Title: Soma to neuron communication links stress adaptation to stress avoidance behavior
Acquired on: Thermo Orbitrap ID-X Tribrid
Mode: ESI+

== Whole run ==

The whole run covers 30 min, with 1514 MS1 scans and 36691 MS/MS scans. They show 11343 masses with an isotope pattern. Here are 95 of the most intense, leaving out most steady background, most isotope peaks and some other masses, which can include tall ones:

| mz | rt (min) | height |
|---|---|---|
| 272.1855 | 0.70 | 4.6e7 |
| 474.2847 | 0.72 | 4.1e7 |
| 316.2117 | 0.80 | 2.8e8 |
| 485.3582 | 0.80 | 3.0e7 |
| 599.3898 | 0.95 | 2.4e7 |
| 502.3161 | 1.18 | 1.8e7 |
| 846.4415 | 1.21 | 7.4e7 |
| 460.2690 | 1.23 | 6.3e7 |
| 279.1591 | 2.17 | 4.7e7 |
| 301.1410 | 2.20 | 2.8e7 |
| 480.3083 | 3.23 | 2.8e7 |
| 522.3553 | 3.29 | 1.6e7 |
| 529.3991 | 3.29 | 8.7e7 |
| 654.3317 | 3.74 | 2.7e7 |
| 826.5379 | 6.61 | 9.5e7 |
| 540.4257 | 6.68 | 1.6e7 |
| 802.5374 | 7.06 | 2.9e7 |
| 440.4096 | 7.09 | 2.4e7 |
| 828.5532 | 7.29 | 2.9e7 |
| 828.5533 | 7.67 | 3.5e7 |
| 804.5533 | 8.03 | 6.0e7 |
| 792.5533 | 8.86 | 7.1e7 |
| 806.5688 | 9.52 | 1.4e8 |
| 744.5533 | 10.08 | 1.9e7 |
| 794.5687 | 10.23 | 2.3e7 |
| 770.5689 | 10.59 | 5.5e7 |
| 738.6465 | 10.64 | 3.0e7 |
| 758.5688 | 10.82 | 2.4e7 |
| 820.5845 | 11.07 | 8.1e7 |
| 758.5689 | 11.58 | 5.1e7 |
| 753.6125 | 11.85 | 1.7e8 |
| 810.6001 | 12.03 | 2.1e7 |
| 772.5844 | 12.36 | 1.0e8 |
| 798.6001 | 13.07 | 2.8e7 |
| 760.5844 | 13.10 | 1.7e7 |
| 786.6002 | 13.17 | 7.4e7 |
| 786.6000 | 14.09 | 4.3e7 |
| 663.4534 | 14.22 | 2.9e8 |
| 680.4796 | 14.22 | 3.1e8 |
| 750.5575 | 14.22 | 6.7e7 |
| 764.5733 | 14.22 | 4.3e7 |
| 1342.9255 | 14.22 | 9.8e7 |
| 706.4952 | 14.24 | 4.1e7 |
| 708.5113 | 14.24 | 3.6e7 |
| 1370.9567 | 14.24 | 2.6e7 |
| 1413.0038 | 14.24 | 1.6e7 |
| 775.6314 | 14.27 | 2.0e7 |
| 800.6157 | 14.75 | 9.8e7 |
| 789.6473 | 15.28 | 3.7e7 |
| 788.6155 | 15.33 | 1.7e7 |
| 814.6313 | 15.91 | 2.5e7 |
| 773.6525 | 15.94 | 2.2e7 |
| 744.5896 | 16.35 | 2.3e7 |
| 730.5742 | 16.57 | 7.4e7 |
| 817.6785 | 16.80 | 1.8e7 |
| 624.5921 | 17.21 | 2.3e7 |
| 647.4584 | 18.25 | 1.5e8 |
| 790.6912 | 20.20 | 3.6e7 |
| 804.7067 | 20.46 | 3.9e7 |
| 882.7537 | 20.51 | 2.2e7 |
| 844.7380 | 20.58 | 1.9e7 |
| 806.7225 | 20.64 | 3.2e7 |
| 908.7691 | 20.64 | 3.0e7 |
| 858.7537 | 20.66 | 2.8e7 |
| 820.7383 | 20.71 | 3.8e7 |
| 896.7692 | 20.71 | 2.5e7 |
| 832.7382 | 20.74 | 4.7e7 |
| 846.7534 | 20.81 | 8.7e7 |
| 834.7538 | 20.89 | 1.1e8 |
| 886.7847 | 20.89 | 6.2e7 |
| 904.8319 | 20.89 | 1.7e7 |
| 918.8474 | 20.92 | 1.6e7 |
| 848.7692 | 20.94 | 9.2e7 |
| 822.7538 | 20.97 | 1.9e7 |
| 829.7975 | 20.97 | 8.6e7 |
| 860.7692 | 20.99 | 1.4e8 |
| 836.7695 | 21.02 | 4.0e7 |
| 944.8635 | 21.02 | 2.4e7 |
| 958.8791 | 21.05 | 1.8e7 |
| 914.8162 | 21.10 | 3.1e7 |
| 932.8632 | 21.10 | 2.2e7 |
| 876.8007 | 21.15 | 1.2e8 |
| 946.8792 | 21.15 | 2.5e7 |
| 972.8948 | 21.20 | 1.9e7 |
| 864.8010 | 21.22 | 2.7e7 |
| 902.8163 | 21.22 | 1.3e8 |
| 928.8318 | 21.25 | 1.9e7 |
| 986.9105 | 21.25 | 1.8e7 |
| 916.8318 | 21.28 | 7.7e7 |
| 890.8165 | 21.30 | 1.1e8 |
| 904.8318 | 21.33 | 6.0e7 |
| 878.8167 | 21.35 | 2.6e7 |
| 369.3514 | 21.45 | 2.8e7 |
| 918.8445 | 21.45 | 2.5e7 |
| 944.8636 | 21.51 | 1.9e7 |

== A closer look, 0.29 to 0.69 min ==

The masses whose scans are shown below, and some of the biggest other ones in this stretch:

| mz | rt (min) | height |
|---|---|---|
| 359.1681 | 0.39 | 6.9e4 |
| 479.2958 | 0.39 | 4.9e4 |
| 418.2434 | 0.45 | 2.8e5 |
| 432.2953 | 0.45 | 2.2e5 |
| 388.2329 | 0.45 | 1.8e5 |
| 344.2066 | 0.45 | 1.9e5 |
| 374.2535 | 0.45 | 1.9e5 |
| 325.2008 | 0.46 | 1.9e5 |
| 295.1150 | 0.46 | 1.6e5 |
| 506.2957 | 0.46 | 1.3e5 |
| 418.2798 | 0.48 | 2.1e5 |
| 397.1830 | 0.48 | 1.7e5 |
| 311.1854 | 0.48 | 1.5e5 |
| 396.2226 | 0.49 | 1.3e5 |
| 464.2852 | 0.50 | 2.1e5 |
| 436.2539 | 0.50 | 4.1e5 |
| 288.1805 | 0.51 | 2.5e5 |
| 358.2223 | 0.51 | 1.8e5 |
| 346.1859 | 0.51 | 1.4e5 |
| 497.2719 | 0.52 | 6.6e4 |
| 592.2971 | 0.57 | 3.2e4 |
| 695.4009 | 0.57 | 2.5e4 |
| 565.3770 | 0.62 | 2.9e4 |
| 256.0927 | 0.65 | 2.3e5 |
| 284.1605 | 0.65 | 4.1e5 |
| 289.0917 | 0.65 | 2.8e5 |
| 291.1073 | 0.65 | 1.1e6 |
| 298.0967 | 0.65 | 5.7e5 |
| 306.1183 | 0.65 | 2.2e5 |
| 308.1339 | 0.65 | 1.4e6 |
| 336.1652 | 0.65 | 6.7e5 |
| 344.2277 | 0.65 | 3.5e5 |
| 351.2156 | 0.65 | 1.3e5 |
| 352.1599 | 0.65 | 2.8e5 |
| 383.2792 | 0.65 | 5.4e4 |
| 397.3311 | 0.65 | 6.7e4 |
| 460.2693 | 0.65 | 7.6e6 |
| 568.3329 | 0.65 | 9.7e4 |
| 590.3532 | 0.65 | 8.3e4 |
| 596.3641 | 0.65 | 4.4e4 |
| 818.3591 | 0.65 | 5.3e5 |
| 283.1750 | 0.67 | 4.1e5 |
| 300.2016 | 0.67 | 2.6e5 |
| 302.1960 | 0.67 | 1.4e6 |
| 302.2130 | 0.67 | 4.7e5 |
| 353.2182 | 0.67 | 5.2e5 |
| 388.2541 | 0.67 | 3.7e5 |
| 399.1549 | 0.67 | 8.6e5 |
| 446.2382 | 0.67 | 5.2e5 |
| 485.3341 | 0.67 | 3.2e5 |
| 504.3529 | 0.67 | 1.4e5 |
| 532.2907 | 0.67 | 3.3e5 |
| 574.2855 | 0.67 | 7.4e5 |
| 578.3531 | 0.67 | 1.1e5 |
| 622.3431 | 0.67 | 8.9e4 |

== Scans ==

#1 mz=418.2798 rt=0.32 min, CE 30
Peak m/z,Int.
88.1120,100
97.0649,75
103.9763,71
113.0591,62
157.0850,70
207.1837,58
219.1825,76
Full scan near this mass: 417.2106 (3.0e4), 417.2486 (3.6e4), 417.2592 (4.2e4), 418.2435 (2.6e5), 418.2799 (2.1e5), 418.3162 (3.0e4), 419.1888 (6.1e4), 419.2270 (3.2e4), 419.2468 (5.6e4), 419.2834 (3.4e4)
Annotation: Ion formula probably C21H40NO7+. A better scan would help confirm this. Confidence 0.87. The spectrum may be mixed.
Assigned peaks:
- 157.0850 = C8H13O3+
- 113.0591 = C6H9O2+
- 97.0649 = C6H9O+
- 88.1120 = C5H14N+

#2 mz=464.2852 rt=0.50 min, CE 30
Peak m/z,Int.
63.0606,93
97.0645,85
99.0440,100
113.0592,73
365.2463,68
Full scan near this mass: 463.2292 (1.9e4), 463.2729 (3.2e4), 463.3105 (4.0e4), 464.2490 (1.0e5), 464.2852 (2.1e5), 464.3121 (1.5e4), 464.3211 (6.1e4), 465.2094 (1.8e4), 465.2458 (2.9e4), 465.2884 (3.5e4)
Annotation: C22H42NO9+; most likely C22H38O9 as [M+NH4]+. No structure assigned. A better scan would help confirm this. Confidence 0.70.
Assigned peaks:
- 113.0592 = C6H9O2+
- 99.0440 = C5H7O2+
- 97.0645 = C6H9O+

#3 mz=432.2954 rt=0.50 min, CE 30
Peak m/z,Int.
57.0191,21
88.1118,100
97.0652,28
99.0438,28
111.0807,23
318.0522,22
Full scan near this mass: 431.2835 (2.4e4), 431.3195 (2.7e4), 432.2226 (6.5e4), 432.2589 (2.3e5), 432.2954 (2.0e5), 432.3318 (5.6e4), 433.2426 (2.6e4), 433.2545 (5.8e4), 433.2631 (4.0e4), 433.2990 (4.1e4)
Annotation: Ion formula probably C22H42NO7+. A better scan would help confirm this. Confidence 0.77. The spectrum may be mixed.
Assigned peaks:
- 111.0807 = C7H11O+
- 99.0438 = C5H7O2+
- 97.0652 = C6H9O+
- 88.1118 = C5H14N+

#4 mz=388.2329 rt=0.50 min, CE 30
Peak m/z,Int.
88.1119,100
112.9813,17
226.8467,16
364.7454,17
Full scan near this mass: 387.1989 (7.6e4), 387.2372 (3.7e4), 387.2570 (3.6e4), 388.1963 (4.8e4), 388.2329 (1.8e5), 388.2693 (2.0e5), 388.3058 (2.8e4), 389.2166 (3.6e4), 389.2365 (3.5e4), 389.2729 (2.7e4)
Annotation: Ion formula probably C19H34NO7+. A better scan would help confirm this. Confidence 0.80. The spectrum may be mixed.
Assigned peaks:
- 88.1119 = C5H14N+

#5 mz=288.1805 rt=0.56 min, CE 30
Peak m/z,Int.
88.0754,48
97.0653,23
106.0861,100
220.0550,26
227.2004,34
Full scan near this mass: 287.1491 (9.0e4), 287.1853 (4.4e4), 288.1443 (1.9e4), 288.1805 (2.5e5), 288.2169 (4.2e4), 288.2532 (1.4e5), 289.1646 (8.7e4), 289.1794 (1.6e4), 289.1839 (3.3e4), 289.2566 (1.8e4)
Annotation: Ion formula C14H26NO5+; adduct and structure open. Confidence 0.94.
Assigned peaks:
- 106.0861 = C4H12NO2+ (loss of C10H14O3)
- 97.0653 = C6H9O+ (loss of C8H17NO4)
- 88.0754 = C4H10NO+

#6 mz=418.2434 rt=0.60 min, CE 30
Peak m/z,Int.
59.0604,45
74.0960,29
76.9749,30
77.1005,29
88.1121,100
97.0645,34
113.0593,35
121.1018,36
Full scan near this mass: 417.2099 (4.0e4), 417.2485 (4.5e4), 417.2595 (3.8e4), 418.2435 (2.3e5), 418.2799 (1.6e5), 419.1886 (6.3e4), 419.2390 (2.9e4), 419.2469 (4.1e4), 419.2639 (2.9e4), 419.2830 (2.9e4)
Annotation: Ion formula probably C20H36NO8+. A better scan would help confirm this. Confidence 0.84. The spectrum may be mixed.
Assigned peaks:
- 121.1018 = C9H13+
- 113.0593 = C6H9O2+
- 97.0645 = C6H9O+
- 88.1121 = C5H14N+
- 74.0960 = C4H12N+

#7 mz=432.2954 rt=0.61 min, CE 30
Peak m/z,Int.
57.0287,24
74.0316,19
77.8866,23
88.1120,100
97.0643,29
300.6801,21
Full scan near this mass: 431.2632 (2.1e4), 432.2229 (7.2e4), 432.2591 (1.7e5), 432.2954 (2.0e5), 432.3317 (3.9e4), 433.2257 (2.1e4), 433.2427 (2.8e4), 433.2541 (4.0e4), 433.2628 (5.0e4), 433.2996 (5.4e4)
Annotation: Ion formula probably C22H42NO7+. A better scan would help confirm this. Confidence 0.77. The spectrum may be mixed.
Assigned peaks:
- 97.0643 = C6H9O+
- 88.1120 = C5H14N+

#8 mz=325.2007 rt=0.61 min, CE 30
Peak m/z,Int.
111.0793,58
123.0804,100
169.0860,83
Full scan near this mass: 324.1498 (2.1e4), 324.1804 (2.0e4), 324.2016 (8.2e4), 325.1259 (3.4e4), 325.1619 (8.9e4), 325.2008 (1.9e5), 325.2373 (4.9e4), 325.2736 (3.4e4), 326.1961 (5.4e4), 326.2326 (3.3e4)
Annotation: Ion formula C18H29O5+; adduct and structure open. A better scan would help confirm this. Confidence 0.96. The spectrum may be mixed.
Assigned peaks:
- 169.0860 = C9H13O3+ (loss of C9H16O2)
- 123.0804 = C8H11O+
- 111.0793 = C7H11O+

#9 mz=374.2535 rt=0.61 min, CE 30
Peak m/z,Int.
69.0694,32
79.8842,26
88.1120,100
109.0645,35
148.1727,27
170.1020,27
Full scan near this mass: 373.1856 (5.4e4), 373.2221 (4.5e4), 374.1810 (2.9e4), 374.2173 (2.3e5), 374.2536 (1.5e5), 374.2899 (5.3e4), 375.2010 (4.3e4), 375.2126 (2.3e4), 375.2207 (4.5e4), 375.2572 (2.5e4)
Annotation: Ion formula probably C19H36NO6+. A better scan would help confirm this. Confidence 0.88. The spectrum may be mixed.
Assigned peaks:
- 109.0645 = C7H9O+
- 88.1120 = C5H14N+
- 69.0694 = C5H9+

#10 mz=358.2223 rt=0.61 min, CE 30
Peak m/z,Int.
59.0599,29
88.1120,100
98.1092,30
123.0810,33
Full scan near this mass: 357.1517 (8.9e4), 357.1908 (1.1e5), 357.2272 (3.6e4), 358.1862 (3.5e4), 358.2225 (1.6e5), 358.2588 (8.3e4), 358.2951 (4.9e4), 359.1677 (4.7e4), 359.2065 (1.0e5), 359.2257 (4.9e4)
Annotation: Ion formula probably C18H32NO6+. A better scan would help confirm this. Confidence 0.83. The spectrum may be mixed.
Assigned peaks:
- 123.0810 = C8H11O+
- 88.1120 = C5H14N+

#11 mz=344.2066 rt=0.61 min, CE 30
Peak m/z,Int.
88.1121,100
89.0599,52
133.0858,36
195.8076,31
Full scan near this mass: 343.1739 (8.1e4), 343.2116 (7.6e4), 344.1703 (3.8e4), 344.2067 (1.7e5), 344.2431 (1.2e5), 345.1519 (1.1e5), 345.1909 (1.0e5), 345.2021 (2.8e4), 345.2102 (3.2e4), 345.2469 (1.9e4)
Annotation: Ion formula C17H30NO6+; adduct and structure open. Confidence 0.90.
Assigned peaks:
- 133.0858 = C6H13O3+
- 89.0599 = C4H9O2+
- 88.1121 = C5H14N+

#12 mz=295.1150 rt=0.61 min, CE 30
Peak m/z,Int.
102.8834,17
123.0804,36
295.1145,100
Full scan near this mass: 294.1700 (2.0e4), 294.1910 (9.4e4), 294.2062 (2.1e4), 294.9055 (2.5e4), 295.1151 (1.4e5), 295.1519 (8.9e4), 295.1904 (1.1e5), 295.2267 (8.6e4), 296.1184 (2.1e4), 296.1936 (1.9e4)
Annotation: C13H20NaO6+; most likely C13H20O6 as [M+Na]+. No structure assigned. This ion alone may not settle the call. Confidence 0.86. The spectrum may be mixed.
Assigned peaks:
- 295.1145 = precursor
- 123.0804 = C8H11O+ (loss of C5H9NaO5)

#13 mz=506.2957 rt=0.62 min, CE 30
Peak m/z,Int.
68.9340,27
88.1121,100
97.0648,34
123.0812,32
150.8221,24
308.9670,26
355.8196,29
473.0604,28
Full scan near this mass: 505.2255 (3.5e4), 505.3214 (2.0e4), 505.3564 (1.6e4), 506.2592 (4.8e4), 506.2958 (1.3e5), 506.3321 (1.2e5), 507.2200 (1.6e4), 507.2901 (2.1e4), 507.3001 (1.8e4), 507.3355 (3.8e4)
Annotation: Fragments with one fitting formula: 97.0648 C6H9O+, 88.1121 C5H14N+. The spectrum may be mixed.

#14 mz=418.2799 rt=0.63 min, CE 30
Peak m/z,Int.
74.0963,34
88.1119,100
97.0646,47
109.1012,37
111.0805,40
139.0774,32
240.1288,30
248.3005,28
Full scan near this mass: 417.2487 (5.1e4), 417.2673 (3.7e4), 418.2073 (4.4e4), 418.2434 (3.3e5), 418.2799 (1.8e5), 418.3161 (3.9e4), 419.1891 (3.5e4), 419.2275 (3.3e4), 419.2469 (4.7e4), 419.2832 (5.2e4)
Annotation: Ion formula probably C21H40NO7+. A better scan would help confirm this. Confidence 0.88. The spectrum may be mixed.
Assigned peaks:
- 111.0805 = C7H11O+
- 109.1012 = C8H13+
- 97.0646 = C6H9O+
- 88.1119 = C5H14N+
- 74.0963 = C4H12N+

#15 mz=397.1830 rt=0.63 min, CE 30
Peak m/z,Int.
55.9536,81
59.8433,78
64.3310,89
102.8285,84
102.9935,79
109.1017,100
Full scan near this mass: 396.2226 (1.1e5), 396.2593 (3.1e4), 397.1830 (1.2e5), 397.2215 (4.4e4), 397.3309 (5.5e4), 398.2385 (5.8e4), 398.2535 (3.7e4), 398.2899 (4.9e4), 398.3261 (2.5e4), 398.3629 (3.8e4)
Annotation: Ion formula C18H30NaO8+; adduct and structure open. This ion alone may not settle the call. Some main peaks are unassigned, so the spectrum may be mixed. The spectrum may be mixed.

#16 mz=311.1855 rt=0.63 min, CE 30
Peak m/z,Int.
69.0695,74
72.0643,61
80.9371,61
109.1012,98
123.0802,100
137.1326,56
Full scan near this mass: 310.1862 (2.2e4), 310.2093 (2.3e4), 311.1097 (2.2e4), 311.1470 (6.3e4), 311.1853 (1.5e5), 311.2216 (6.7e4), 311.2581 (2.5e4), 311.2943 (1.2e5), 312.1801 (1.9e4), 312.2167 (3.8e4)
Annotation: Ion formula probably C17H27O5+. A better scan would help confirm this. Confidence 0.86. The spectrum may be mixed.
Assigned peaks:
- 137.1326 = C10H17+ (loss of C7H10O5)
- 123.0802 = C8H11O+ (loss of C9H16O4)
- 109.1012 = C8H13+
- 69.0695 = C5H9+

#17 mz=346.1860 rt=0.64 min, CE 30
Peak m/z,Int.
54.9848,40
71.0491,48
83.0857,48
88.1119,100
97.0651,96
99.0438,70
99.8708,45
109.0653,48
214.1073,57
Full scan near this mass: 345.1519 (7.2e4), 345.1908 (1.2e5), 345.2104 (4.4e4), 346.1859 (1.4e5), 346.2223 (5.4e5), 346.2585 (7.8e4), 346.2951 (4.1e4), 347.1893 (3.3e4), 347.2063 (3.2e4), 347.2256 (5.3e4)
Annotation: Ion formula probably C16H28NO7+. A better scan would help confirm this. Confidence 0.86. The spectrum may be mixed.
Assigned peaks:
- 214.1073 = C10H16NO4+ (loss of C6H12O3)
- 109.0653 = C7H9O+
- 99.0438 = C5H7O2+
- 97.0651 = C6H9O+
- 88.1119 = C5H14N+
- 83.0857 = C6H11+
- 71.0491 = C4H7O+

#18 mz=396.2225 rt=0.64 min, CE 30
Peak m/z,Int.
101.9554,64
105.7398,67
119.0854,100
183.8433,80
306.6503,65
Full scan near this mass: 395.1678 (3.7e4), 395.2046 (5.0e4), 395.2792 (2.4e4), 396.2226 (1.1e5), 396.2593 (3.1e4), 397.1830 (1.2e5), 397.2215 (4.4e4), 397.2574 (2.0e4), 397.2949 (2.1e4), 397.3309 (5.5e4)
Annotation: Ion formula probably C17H34NO9+. This ion alone may not settle the call. Some main peaks are unassigned, so the spectrum may be mixed. The spectrum may be mixed.

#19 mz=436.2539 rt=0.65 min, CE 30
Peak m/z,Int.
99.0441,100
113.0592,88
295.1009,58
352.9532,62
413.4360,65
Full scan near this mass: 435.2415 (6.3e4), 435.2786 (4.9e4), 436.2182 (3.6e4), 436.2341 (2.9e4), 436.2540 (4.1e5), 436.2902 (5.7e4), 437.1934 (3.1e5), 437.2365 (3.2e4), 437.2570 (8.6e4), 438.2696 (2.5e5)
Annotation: Ion formula probably C20H38NO9+. A better scan would help confirm this. Confidence 0.87.
Assigned peaks:
- 295.1009 = C11H19O9+ (loss of C9H19N)
- 113.0592 = C6H9O2+
- 99.0441 = C5H7O2+

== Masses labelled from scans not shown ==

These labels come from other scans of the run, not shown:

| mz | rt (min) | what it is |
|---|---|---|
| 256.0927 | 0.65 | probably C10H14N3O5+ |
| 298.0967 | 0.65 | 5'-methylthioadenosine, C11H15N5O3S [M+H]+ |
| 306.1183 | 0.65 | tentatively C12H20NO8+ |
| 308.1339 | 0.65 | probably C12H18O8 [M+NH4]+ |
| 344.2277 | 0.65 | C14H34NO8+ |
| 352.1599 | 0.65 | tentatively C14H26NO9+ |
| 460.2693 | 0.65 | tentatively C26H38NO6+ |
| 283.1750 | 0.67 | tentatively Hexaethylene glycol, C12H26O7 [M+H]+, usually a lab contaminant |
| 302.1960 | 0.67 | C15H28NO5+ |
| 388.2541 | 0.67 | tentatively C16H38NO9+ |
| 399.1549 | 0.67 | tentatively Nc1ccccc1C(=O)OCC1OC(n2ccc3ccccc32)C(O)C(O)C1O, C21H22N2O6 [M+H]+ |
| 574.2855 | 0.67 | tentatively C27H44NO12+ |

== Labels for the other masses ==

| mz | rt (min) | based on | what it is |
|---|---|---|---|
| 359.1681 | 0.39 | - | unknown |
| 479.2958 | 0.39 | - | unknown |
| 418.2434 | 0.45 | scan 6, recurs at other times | tentatively C20H36NO8+ (the spectrum may be mixed) (perhaps background, or a peak's tail) |
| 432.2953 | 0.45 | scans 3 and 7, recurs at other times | tentatively C22H42NO7+ (the spectrum may be mixed) (perhaps background, or a peak's tail) |
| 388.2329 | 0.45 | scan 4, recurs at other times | tentatively C19H34NO7+ (the spectrum may be mixed) (perhaps background, or a peak's tail) |
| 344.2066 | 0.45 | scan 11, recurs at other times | C17H30NO6+ (perhaps background, or a peak's tail) |
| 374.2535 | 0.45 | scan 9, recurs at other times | tentatively C19H36NO6+ (the spectrum may be mixed) (perhaps background, or a peak's tail) |
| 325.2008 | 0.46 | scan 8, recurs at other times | probably C18H29O5+ (the spectrum may be mixed) (perhaps background, or a peak's tail) |
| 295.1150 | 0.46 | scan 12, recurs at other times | probably C13H20O6 [M+Na]+ (the spectrum may be mixed) (perhaps background, or a peak's tail) |
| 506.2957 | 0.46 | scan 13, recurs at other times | unknown (perhaps background, or a peak's tail) |
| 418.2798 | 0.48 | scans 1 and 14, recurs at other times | tentatively C21H40NO7+ (the spectrum may be mixed) (perhaps background, or a peak's tail) |
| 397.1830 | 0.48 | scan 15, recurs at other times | probably C18H30NaO8+ (the spectrum may be mixed) (perhaps background, or a peak's tail) |
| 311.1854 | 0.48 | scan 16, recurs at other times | tentatively C17H27O5+ (the spectrum may be mixed) (perhaps background, or a peak's tail) |
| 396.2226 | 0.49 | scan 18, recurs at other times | tentatively C17H34NO9+ (the spectrum may be mixed) (perhaps background, or a peak's tail) |
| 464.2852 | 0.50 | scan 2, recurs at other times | probably C22H38O9 [M+NH4]+ (perhaps background, or a peak's tail) |
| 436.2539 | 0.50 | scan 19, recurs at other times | tentatively C20H38NO9+ (perhaps background, or a peak's tail) |
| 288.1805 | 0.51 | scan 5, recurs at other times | C14H26NO5+ (perhaps background, or a peak's tail) |
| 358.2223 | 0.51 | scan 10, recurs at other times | tentatively C18H32NO6+ (the spectrum may be mixed) (perhaps background, or a peak's tail) |
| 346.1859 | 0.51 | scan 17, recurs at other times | tentatively C16H28NO7+ (the spectrum may be mixed) (perhaps background, or a peak's tail) |
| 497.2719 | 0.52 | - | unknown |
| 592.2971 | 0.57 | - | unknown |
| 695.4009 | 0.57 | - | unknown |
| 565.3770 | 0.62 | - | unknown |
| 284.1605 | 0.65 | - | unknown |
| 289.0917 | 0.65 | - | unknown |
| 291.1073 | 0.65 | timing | probably [M+H]+ of the molecule that gives 308.1339 (C12H18O8) |
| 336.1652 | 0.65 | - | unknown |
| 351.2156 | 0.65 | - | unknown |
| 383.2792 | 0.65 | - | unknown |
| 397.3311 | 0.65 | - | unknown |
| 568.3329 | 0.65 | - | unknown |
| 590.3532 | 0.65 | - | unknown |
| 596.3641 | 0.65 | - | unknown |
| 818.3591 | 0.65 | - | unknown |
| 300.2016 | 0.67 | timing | probably [M+NH4]+ of the molecule that gives 283.1750 (tentatively Hexaethylene glycol), usually a lab contaminant |
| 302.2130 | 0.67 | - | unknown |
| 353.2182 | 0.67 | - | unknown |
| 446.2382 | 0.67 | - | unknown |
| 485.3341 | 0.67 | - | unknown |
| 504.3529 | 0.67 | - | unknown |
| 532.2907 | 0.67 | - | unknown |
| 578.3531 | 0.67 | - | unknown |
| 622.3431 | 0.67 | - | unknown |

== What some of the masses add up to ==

- At 0.65 min, 2 masses probably come from one molecule, C12H18O8: 308.1339 [M+NH4]+ and 291.1073 [M+H]+.
- At 0.67 min, 2 masses probably come from one molecule, tentatively Hexaethylene glycol (C12H26O7), usually a lab contaminant: 283.1750 [M+H]+ and 300.2016 [M+NH4]+.